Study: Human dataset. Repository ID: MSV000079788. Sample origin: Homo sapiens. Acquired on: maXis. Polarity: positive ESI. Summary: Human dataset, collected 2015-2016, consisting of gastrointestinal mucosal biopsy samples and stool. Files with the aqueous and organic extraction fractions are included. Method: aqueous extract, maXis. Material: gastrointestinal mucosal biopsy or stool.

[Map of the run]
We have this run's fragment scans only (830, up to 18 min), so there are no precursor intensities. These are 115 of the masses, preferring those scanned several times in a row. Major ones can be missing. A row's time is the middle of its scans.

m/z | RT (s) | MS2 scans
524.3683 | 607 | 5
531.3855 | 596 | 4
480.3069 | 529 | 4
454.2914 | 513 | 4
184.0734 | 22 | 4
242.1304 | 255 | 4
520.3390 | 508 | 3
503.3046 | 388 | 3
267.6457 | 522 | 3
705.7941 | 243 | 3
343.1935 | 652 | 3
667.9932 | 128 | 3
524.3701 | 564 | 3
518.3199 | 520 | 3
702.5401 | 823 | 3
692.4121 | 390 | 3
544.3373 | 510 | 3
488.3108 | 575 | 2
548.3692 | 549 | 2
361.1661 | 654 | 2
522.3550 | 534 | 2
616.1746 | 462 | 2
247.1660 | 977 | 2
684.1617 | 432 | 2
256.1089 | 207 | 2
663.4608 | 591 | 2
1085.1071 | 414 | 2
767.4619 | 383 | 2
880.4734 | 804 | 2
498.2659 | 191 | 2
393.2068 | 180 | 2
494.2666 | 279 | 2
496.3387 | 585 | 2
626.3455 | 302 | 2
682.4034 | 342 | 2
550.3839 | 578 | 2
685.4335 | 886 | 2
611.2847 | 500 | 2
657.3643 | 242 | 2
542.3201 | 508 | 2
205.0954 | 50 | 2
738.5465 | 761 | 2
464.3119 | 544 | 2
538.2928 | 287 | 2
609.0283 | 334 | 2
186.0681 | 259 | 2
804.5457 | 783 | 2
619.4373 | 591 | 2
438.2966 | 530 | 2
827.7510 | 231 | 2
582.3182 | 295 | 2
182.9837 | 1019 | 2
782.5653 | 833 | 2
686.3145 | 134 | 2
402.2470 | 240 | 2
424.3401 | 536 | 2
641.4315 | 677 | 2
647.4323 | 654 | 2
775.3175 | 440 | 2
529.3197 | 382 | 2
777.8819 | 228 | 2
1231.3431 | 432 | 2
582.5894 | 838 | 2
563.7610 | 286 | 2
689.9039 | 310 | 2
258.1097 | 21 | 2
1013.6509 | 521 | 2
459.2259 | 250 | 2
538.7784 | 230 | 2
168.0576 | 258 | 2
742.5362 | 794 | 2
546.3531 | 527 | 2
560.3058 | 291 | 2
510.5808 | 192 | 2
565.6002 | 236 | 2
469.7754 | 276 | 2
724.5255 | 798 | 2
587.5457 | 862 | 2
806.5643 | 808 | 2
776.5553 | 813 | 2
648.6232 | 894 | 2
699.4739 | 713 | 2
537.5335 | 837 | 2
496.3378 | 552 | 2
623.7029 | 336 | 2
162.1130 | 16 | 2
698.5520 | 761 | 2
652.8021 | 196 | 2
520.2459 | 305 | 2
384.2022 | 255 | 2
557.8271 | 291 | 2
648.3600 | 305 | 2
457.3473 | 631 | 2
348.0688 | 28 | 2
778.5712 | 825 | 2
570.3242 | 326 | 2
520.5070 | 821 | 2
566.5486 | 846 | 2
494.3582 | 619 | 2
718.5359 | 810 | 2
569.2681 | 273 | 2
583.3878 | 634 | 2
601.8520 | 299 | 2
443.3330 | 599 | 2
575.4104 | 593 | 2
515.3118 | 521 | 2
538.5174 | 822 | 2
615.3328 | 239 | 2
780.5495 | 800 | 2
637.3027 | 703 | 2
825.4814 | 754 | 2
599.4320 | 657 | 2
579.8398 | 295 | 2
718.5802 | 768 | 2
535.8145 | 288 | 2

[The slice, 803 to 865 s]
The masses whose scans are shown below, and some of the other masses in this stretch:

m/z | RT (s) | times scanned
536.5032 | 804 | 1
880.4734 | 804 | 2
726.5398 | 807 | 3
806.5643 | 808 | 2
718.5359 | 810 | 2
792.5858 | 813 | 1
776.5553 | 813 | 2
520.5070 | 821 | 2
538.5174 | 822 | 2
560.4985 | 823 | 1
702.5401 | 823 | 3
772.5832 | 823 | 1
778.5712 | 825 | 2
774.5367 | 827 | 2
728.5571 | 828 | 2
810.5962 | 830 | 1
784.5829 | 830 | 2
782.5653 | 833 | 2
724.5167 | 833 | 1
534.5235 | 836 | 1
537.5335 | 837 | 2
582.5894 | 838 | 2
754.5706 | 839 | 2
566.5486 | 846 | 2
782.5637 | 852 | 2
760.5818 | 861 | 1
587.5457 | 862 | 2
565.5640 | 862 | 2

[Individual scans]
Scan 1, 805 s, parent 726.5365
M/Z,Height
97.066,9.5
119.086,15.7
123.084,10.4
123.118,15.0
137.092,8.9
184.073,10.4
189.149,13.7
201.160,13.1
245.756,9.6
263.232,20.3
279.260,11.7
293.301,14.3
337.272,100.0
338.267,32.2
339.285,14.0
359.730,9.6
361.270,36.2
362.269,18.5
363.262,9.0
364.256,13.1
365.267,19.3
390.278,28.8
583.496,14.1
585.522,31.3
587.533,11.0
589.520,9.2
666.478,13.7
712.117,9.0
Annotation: Ion formula probably C41H77NO7P+. (p = 0.76). Class: Glycerophospholipids.
Peaks: m/z 589.520 C38H69O4+ loss of C3H8NO3P | m/z 585.522 C39H69O3+ loss of C2H8NO4P | m/z 365.267 C22H37O4+ | m/z 363.262 C19H40O4P+ | m/z 362.269 C22H36NO3+ | m/z 361.270 C23H37O3+ | m/z 338.267 C20H36NO3+ | m/z 337.272 C21H37O3+ | m/z 189.149 C10H21O3+ | m/z 184.073 C5H15NO4P+ | m/z 119.086 C9H11+ | m/z 97.066 C6H9O+

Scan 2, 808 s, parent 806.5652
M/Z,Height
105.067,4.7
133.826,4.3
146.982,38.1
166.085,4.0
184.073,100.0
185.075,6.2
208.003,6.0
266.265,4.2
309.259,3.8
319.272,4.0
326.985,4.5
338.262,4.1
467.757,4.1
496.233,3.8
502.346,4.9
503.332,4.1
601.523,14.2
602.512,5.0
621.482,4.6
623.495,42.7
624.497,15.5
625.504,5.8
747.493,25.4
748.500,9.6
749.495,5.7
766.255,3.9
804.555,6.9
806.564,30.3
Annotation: Likely formula C46H80NO8P ([M+H]+, ion C46H81NO8P+). (p = 0.90). Class: Glycerophospholipids.
Peaks: m/z 806.564 C46H81NO8P+ precursor | m/z 747.493 C43H72O8P+ loss of C3H9N | m/z 602.512 C38H68NO4+ | m/z 184.073 C5H15NO4P+ | m/z 166.085 C9H12NO2+ | m/z 146.982 C4H4O4P+

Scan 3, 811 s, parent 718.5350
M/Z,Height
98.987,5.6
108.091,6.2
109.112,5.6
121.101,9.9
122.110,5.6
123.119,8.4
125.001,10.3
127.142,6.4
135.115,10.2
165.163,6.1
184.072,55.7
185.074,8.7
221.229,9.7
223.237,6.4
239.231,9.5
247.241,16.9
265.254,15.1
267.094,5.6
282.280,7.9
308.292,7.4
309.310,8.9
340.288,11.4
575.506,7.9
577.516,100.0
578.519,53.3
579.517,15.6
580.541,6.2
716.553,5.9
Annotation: The ion is C39H77NO8P+. (p = 0.99). Class: Glycerophospholipids.
Peaks: m/z 577.516 C37H69O4+ loss of C2H8NO4P | m/z 575.506 C37H67O4+ | m/z 308.292 C20H38NO+ | m/z 282.280 C18H36NO+ | m/z 247.241 C18H31+ | m/z 184.072 C5H15NO4P+ | m/z 165.163 C12H21+ | m/z 125.001 C2H6O4P+ | m/z 121.101 C9H13+

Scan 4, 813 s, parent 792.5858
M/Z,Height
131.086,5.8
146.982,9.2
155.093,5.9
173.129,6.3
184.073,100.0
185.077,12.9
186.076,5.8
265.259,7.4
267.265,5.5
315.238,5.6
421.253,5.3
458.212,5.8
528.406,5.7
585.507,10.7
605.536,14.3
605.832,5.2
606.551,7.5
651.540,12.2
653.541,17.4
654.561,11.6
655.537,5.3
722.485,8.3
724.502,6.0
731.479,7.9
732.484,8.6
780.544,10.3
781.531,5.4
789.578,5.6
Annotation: Probably PC O-38:6, C46H82NO7P, as [M+H]+. (p = 0.76).
Peaks: m/z 528.406 C33H54NO4+ | m/z 421.253 C31H33O+ | m/z 184.073 C5H15NO4P+ | m/z 131.086 C10H11+

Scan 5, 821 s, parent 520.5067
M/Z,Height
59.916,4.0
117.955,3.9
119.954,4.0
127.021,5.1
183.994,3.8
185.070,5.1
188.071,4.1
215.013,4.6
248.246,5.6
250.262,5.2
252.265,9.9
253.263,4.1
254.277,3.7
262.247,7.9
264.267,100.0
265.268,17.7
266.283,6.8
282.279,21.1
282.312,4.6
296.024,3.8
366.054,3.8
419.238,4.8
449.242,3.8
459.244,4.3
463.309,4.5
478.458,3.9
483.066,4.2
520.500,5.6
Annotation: Fragments are those of a ceramide. Mass fits Cer 18:1;O2/16:0, C34H67NO3, as [M+H-H2O]+. Double-bond positions are not determined.
Peaks: m/z 282.279 C18H36NO+ | m/z 266.283 C18H36N+ | m/z 264.267 C18H34N+

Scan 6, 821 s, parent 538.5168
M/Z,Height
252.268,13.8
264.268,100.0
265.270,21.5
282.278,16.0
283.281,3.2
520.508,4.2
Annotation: Elutes with scan 5, and together they fit one molecule, C34H67NO3, as [M+H-H2O]+ there and [M+H]+ here. [M+H]+ of Cer 18:1;O2/16:0, C34H67NO3 (rule-based lipid annotation).
Peaks: m/z 520.508 C34H66NO2+ loss of H2O | m/z 282.278 C18H36NO+ | m/z 264.268 C18H34N+ | m/z 252.268 C17H34N+

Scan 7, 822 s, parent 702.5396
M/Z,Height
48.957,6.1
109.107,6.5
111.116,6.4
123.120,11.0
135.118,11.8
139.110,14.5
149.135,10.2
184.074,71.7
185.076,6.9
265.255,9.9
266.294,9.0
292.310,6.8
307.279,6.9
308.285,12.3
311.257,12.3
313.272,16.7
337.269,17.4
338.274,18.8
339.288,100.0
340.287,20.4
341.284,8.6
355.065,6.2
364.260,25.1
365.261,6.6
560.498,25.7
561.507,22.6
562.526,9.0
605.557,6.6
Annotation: The ion is C39H77NO7P+. (p = 0.99).
Peaks: m/z 341.284 C24H37O+ | m/z 340.287 C20H38NO3+ | m/z 339.288 C21H39O3+ | m/z 313.272 C19H37O3+ | m/z 311.257 C19H35O3+ | m/z 139.110 C9H15O+ | m/z 111.116 C8H15+

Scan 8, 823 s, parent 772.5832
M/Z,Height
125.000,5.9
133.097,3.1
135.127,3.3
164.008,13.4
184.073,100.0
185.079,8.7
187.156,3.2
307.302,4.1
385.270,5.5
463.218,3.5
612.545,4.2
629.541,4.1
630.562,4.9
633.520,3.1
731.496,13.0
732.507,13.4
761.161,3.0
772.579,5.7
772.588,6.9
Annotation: The ion is C43H83NO8P+. (p = 0.99).
Peaks: m/z 772.588 C43H83NO8P+ precursor | m/z 772.579 C43H83NO8P+ precursor | m/z 612.545 C37H75NO3P+ loss of C6H8O5 | m/z 185.079 C9H13O4+ | m/z 184.073 C5H15NO4P+ | m/z 125.000 C2H6O4P+

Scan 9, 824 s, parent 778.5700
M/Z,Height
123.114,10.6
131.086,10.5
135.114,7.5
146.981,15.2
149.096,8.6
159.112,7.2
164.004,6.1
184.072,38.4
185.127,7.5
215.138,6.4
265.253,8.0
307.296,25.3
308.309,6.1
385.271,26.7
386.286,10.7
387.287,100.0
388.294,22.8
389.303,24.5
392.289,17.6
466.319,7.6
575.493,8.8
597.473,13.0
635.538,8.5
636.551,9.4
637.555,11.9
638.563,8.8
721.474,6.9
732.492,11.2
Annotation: The ion is C45H81NO7P+. (p = 0.93). Class: Glycerophospholipids.
Peaks: m/z 638.563 C39H77NO3P+ loss of C6H4O4 | m/z 637.555 C43H73O3+ loss of C2H8NO4P | m/z 392.289 C20H43NO4P+ | m/z 389.303 C25H41O3+ | m/z 388.294 C21H43NO3P+ | m/z 387.287 C25H39O3+ | m/z 265.253 C18H33O+ | m/z 184.072 C5H15NO4P+ | m/z 149.096 C10H13O+ | m/z 131.086 C10H11+

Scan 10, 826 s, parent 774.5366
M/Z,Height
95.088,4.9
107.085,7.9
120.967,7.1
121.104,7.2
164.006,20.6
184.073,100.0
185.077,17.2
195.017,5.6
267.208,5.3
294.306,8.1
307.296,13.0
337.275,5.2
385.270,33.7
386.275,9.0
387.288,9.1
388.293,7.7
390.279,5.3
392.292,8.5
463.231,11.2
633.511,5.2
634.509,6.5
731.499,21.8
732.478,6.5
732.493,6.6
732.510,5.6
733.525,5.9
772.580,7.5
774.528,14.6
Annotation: The ion is C43H78NNaO7P+. (p = 0.98). Class: Glycerophospholipids. Another ion of the same compound would help confirm this.
Peaks: m/z 732.493 C40H72NNaO7P+ loss of C3H6 | m/z 731.499 C41H73NaO7P+ loss of C2H5N | m/z 390.279 C27H36NO+ | m/z 337.275 C21H37O3+ | m/z 307.296 C19H40NaO+ | m/z 195.017 C7H9NaO3P+ | m/z 107.085 C8H11+

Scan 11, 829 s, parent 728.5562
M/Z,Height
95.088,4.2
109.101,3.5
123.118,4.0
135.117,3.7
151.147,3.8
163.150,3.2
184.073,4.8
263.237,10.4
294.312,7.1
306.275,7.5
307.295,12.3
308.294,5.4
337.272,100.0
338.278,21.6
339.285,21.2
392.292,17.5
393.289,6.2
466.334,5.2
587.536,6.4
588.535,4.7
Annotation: Likely formula C41H78NO7P ([M+H]+, ion C41H79NO7P+). (p = 0.94). Class: Glycerophospholipids.
Peaks: m/z 588.535 C38H70NO3+ loss of C3H9O4P | m/z 587.536 C39H71O3+ loss of C2H8NO4P | m/z 337.272 C21H37O3+ | m/z 308.294 C20H38NO+ | m/z 263.237 C18H31O+ | m/z 184.073 C5H15NO4P+

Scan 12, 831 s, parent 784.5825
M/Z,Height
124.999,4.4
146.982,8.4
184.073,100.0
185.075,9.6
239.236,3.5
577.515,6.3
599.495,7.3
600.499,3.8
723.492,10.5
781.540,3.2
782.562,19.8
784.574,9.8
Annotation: Likely formula C44H82NO8P ([M+H]+, ion C44H83NO8P+). (p = 0.95). Class: Glycerophospholipids.
Peaks: m/z 784.574 C44H83NO8P+ precursor | m/z 577.515 C37H69O4+ | m/z 184.073 C5H15NO4P+ | m/z 124.999 C2H6O4P+

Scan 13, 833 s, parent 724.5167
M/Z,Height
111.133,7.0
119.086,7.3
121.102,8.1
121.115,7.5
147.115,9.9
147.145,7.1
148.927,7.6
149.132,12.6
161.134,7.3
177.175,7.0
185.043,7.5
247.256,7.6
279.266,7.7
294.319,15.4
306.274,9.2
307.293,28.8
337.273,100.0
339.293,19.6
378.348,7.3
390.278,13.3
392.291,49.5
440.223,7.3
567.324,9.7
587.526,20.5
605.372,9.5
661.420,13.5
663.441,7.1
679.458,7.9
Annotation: Tentatively the lipid PE O-34:2 (C39H76NO7P, [M+Na]+). Another ion of the same compound would help confirm this. (p = 0.57).
Peaks: m/z 337.273 C21H37O3+ | m/z 306.274 C18H37NNaO+ | m/z 149.132 C11H17+ | m/z 121.102 C9H13+ | m/z 119.086 C9H11+

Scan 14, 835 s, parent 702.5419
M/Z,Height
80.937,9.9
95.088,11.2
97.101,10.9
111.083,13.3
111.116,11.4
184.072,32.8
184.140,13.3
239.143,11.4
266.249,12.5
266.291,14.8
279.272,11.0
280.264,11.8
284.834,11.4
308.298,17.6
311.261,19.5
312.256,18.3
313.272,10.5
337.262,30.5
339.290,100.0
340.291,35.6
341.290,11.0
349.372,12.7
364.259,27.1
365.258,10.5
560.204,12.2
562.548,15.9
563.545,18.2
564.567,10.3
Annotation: Ion formula probably C39H77NO7P+. (p = 0.80). Class: Glycerophospholipids.
Peaks: m/z 564.567 C37H74NO2+ loss of C2H3O5P | m/z 339.290 C21H39O3+ | m/z 313.272 C19H37O3+ | m/z 280.264 C18H34NO+ | m/z 266.249 C17H32NO+ | m/z 239.143 C17H19O+ | m/z 184.072 C5H15NO4P+ | m/z 111.116 C8H15+ | m/z 97.101 C7H13+

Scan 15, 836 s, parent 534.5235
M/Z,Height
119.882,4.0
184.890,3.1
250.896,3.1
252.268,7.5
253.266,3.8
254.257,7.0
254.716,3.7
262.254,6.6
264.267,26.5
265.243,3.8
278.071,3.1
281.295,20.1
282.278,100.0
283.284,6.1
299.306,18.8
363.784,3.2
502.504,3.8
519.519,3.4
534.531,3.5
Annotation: Likely formula C35H69NO3 ([M+H-H2O]+, ion C35H68NO2+). (p = 0.91). Class: Sphingolipids.
Peaks: m/z 282.278 C18H36NO+ | m/z 264.267 C18H34N+ | m/z 262.254 C18H32N+ | m/z 252.268 C17H34N+

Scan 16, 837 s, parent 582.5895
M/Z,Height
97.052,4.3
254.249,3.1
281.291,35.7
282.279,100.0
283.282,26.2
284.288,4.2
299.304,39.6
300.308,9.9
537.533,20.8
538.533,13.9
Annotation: Likely formula C36H72N2O2 ([M+NH4]+, ion C36H76N3O2+). (p = 0.81).
Peaks: m/z 538.533 C33H68N3O2+ loss of C3H8 | m/z 537.533 C34H69N2O2+ loss of C2H7N | m/z 299.304 C18H39N2O+ | m/z 282.279 C18H36NO+
Structure candidates for C36H72N2O2 [M+NH4]+, most likely first: N-[2-(hexadecanoylamino)ethyl]octadecanamide, CCCCCCCCCCCCCCCCCC(=O)NCCNC(=O)CCCCCCCCCCCCCCC 0.60 | other 0.40

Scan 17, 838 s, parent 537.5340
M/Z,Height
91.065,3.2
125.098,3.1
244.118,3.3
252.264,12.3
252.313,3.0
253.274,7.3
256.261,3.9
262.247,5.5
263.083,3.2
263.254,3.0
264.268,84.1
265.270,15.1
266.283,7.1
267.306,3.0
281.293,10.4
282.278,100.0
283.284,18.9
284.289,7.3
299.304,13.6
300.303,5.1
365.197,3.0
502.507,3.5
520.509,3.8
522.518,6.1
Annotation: Ion formula probably C34H69N2O2+. (p = 0.63).
Peaks: m/z 299.304 C18H39N2O+ | m/z 282.278 C18H36NO+ | m/z 281.293 C18H37N2+ | m/z 266.283 C18H36N+ | m/z 264.268 C18H34N+
Structure candidates for C34H68N2O2 [M+H]+, most likely first: N-[2-(hexadecanoylamino)ethyl]hexadecanamide, CCCCCCCCCCCCCCCC(=O)NCCNC(=O)CCCCCCCCCCCCCCC 0.33 | N-(2-aminoethyl)-N-hexadecanoylhexadecanamide, CCCCCCCCCCCCCCCC(=O)N(CCN)C(=O)CCCCCCCCCCCCCCC 0.04 | other 0.63

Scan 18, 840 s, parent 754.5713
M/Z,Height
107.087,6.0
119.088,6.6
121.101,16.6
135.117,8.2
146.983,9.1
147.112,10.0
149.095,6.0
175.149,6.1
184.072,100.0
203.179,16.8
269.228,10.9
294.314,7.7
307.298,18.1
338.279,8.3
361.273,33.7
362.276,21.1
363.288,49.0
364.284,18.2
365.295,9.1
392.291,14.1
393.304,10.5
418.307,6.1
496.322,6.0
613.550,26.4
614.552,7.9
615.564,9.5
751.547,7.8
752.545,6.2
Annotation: Ion formula probably C43H81NO7P+. (p = 0.59). Class: Glycerophospholipids.
Peaks: m/z 613.550 C41H73O3+ loss of C2H8NO4P | m/z 418.307 C22H45NO4P+ | m/z 364.284 C22H38NO3+ | m/z 363.288 C23H39O3+ | m/z 361.273 C23H37O3+ | m/z 338.279 C17H41NO3P+ | m/z 307.298 C21H39O+ | m/z 294.314 C20H40N+ | m/z 269.228 C20H29+ | m/z 203.179 C15H23+ | m/z 184.072 C5H15NO4P+ | m/z 175.149 C13H19+ | m/z 149.095 C10H13O+ | m/z 146.983 C4H4O4P+ | m/z 135.117 C10H15+ | m/z 121.101 C9H13+

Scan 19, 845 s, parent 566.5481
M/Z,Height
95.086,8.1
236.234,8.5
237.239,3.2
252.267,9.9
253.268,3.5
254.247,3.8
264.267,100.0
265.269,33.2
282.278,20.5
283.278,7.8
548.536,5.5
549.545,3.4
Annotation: Cer 18:1;O2/18:0, C36H71NO3, [M+H]+; ceramide by its class-specific fragments. Double-bond positions are not determined.
Peaks: m/z 548.536 C36H70NO2+ loss of H2O | m/z 282.278 C18H36NO+ | m/z 264.267 C18H34N+ | m/z 252.267 C17H34N+ | m/z 95.086 C7H11+

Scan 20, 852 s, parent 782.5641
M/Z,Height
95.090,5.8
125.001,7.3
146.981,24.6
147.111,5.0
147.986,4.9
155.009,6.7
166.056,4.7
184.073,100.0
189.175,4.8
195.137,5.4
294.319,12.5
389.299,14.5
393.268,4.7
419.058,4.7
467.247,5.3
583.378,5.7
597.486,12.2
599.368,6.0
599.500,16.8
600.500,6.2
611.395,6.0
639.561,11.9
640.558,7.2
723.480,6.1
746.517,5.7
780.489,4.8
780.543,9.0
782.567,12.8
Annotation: Likely formula C44H80NO8P ([M+H]+, ion C44H81NO8P+). (p = 0.89). Class: Glycerophospholipids.
Peaks: m/z 782.567 C44H81NO8P+ precursor | m/z 600.500 C38H66NO4+ loss of C6H15O4P | m/z 599.500 C39H67O4+ loss of C5H14NO4P | m/z 599.368 C32H56O8P+ loss of C12H25N | m/z 583.378 C32H56O7P+ loss of C12H25NO | m/z 195.137 C12H19O2+ | m/z 184.073 C5H15NO4P+ | m/z 155.009 C3H8O5P+ | m/z 125.001 C2H6O4P+

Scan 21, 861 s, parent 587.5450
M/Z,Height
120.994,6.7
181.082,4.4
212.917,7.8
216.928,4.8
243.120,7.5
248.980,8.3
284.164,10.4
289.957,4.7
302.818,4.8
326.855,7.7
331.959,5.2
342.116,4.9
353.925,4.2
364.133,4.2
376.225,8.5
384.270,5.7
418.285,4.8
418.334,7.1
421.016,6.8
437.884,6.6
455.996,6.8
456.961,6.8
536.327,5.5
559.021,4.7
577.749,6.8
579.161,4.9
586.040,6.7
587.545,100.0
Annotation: The ion is C36H72N2NaO2+. Another ion of the same compound would help confirm this.

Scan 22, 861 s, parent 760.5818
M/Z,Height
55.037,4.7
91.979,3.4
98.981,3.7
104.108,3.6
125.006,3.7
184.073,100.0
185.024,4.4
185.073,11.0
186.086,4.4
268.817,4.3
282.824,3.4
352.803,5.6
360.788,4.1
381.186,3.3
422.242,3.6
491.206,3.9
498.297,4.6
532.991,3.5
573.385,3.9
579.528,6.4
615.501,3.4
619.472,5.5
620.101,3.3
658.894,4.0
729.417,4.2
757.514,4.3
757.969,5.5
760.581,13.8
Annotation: phosphatidylcholine; PC 34:1; C42H82NO8P; [M+H]+.
Peaks: m/z 760.581 C42H83NO8P+ precursor | m/z 619.472 C34H68O7P+ loss of C8H15NO | m/z 184.073 C5H15NO4P+

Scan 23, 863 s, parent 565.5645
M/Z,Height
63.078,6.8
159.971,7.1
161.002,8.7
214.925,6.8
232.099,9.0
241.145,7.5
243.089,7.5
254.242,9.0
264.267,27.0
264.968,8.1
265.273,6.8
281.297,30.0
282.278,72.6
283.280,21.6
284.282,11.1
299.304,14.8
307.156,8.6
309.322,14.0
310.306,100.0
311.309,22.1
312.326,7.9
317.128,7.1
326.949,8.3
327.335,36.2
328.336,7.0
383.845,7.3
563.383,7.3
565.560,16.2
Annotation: The ion is C36H73N2O2+. (p = 1.00).
Peaks: m/z 565.560 C36H73N2O2+ precursor | m/z 327.335 C20H43N2O+ | m/z 312.326 C20H42NO+ | m/z 299.304 C18H39N2O+ | m/z 282.278 C18H36NO+ | m/z 281.297 C18H37N2+ | m/z 264.267 C18H34N+

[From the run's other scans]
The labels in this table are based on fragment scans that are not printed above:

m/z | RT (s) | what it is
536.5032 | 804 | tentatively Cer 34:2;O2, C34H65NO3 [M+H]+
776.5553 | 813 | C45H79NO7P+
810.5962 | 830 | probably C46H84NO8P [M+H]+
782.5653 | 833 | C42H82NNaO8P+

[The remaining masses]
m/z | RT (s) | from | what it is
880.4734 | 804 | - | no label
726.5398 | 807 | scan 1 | tentatively C41H77NO7P+
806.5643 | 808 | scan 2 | probably C46H80NO8P [M+H]+
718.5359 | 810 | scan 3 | C39H77NO8P+
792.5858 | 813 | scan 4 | likely PC O-38:6, C46H82NO7P [M+H]+
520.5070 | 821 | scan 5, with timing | probably [M+H-H2O]+ of the molecule that gives 538.5174 (Cer 18:1;O2/16:0)
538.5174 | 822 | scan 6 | Cer 18:1;O2/16:0, C34H67NO3 [M+H]+
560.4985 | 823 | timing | probably [M+Na]+ of the molecule that gives 538.5174 (Cer 18:1;O2/16:0)
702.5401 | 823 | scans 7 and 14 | C39H77NO7P+
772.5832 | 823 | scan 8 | C43H83NO8P+
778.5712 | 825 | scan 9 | C45H81NO7P+
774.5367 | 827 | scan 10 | probably C43H78NNaO7P+
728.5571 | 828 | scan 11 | probably C41H78NO7P [M+H]+
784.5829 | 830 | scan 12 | probably C44H82NO8P [M+H]+
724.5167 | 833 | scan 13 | tentatively PE O-34:2, C39H76NO7P [M+Na]+
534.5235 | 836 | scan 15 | probably C35H69NO3 [M+H-H2O]+
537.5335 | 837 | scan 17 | tentatively C34H69N2O2+
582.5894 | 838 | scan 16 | probably C36H72N2O2 [M+NH4]+
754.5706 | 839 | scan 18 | tentatively C43H81NO7P+
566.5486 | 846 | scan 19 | Cer 18:1;O2/18:0, C36H71NO3 [M+H]+
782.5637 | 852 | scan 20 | probably C44H80NO8P [M+H]+
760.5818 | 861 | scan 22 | PC 34:1, C42H82NO8P [M+H]+
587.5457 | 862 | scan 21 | probably C36H72N2NaO2+
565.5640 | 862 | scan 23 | C36H73N2O2+

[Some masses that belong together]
- At 822 s, 3 masses probably come from one molecule, Cer 18:1;O2/16:0 (C34H67NO3): 538.5174 [M+H]+, 560.4985 [M+Na]+ and 520.5070 [M+H-H2O]+.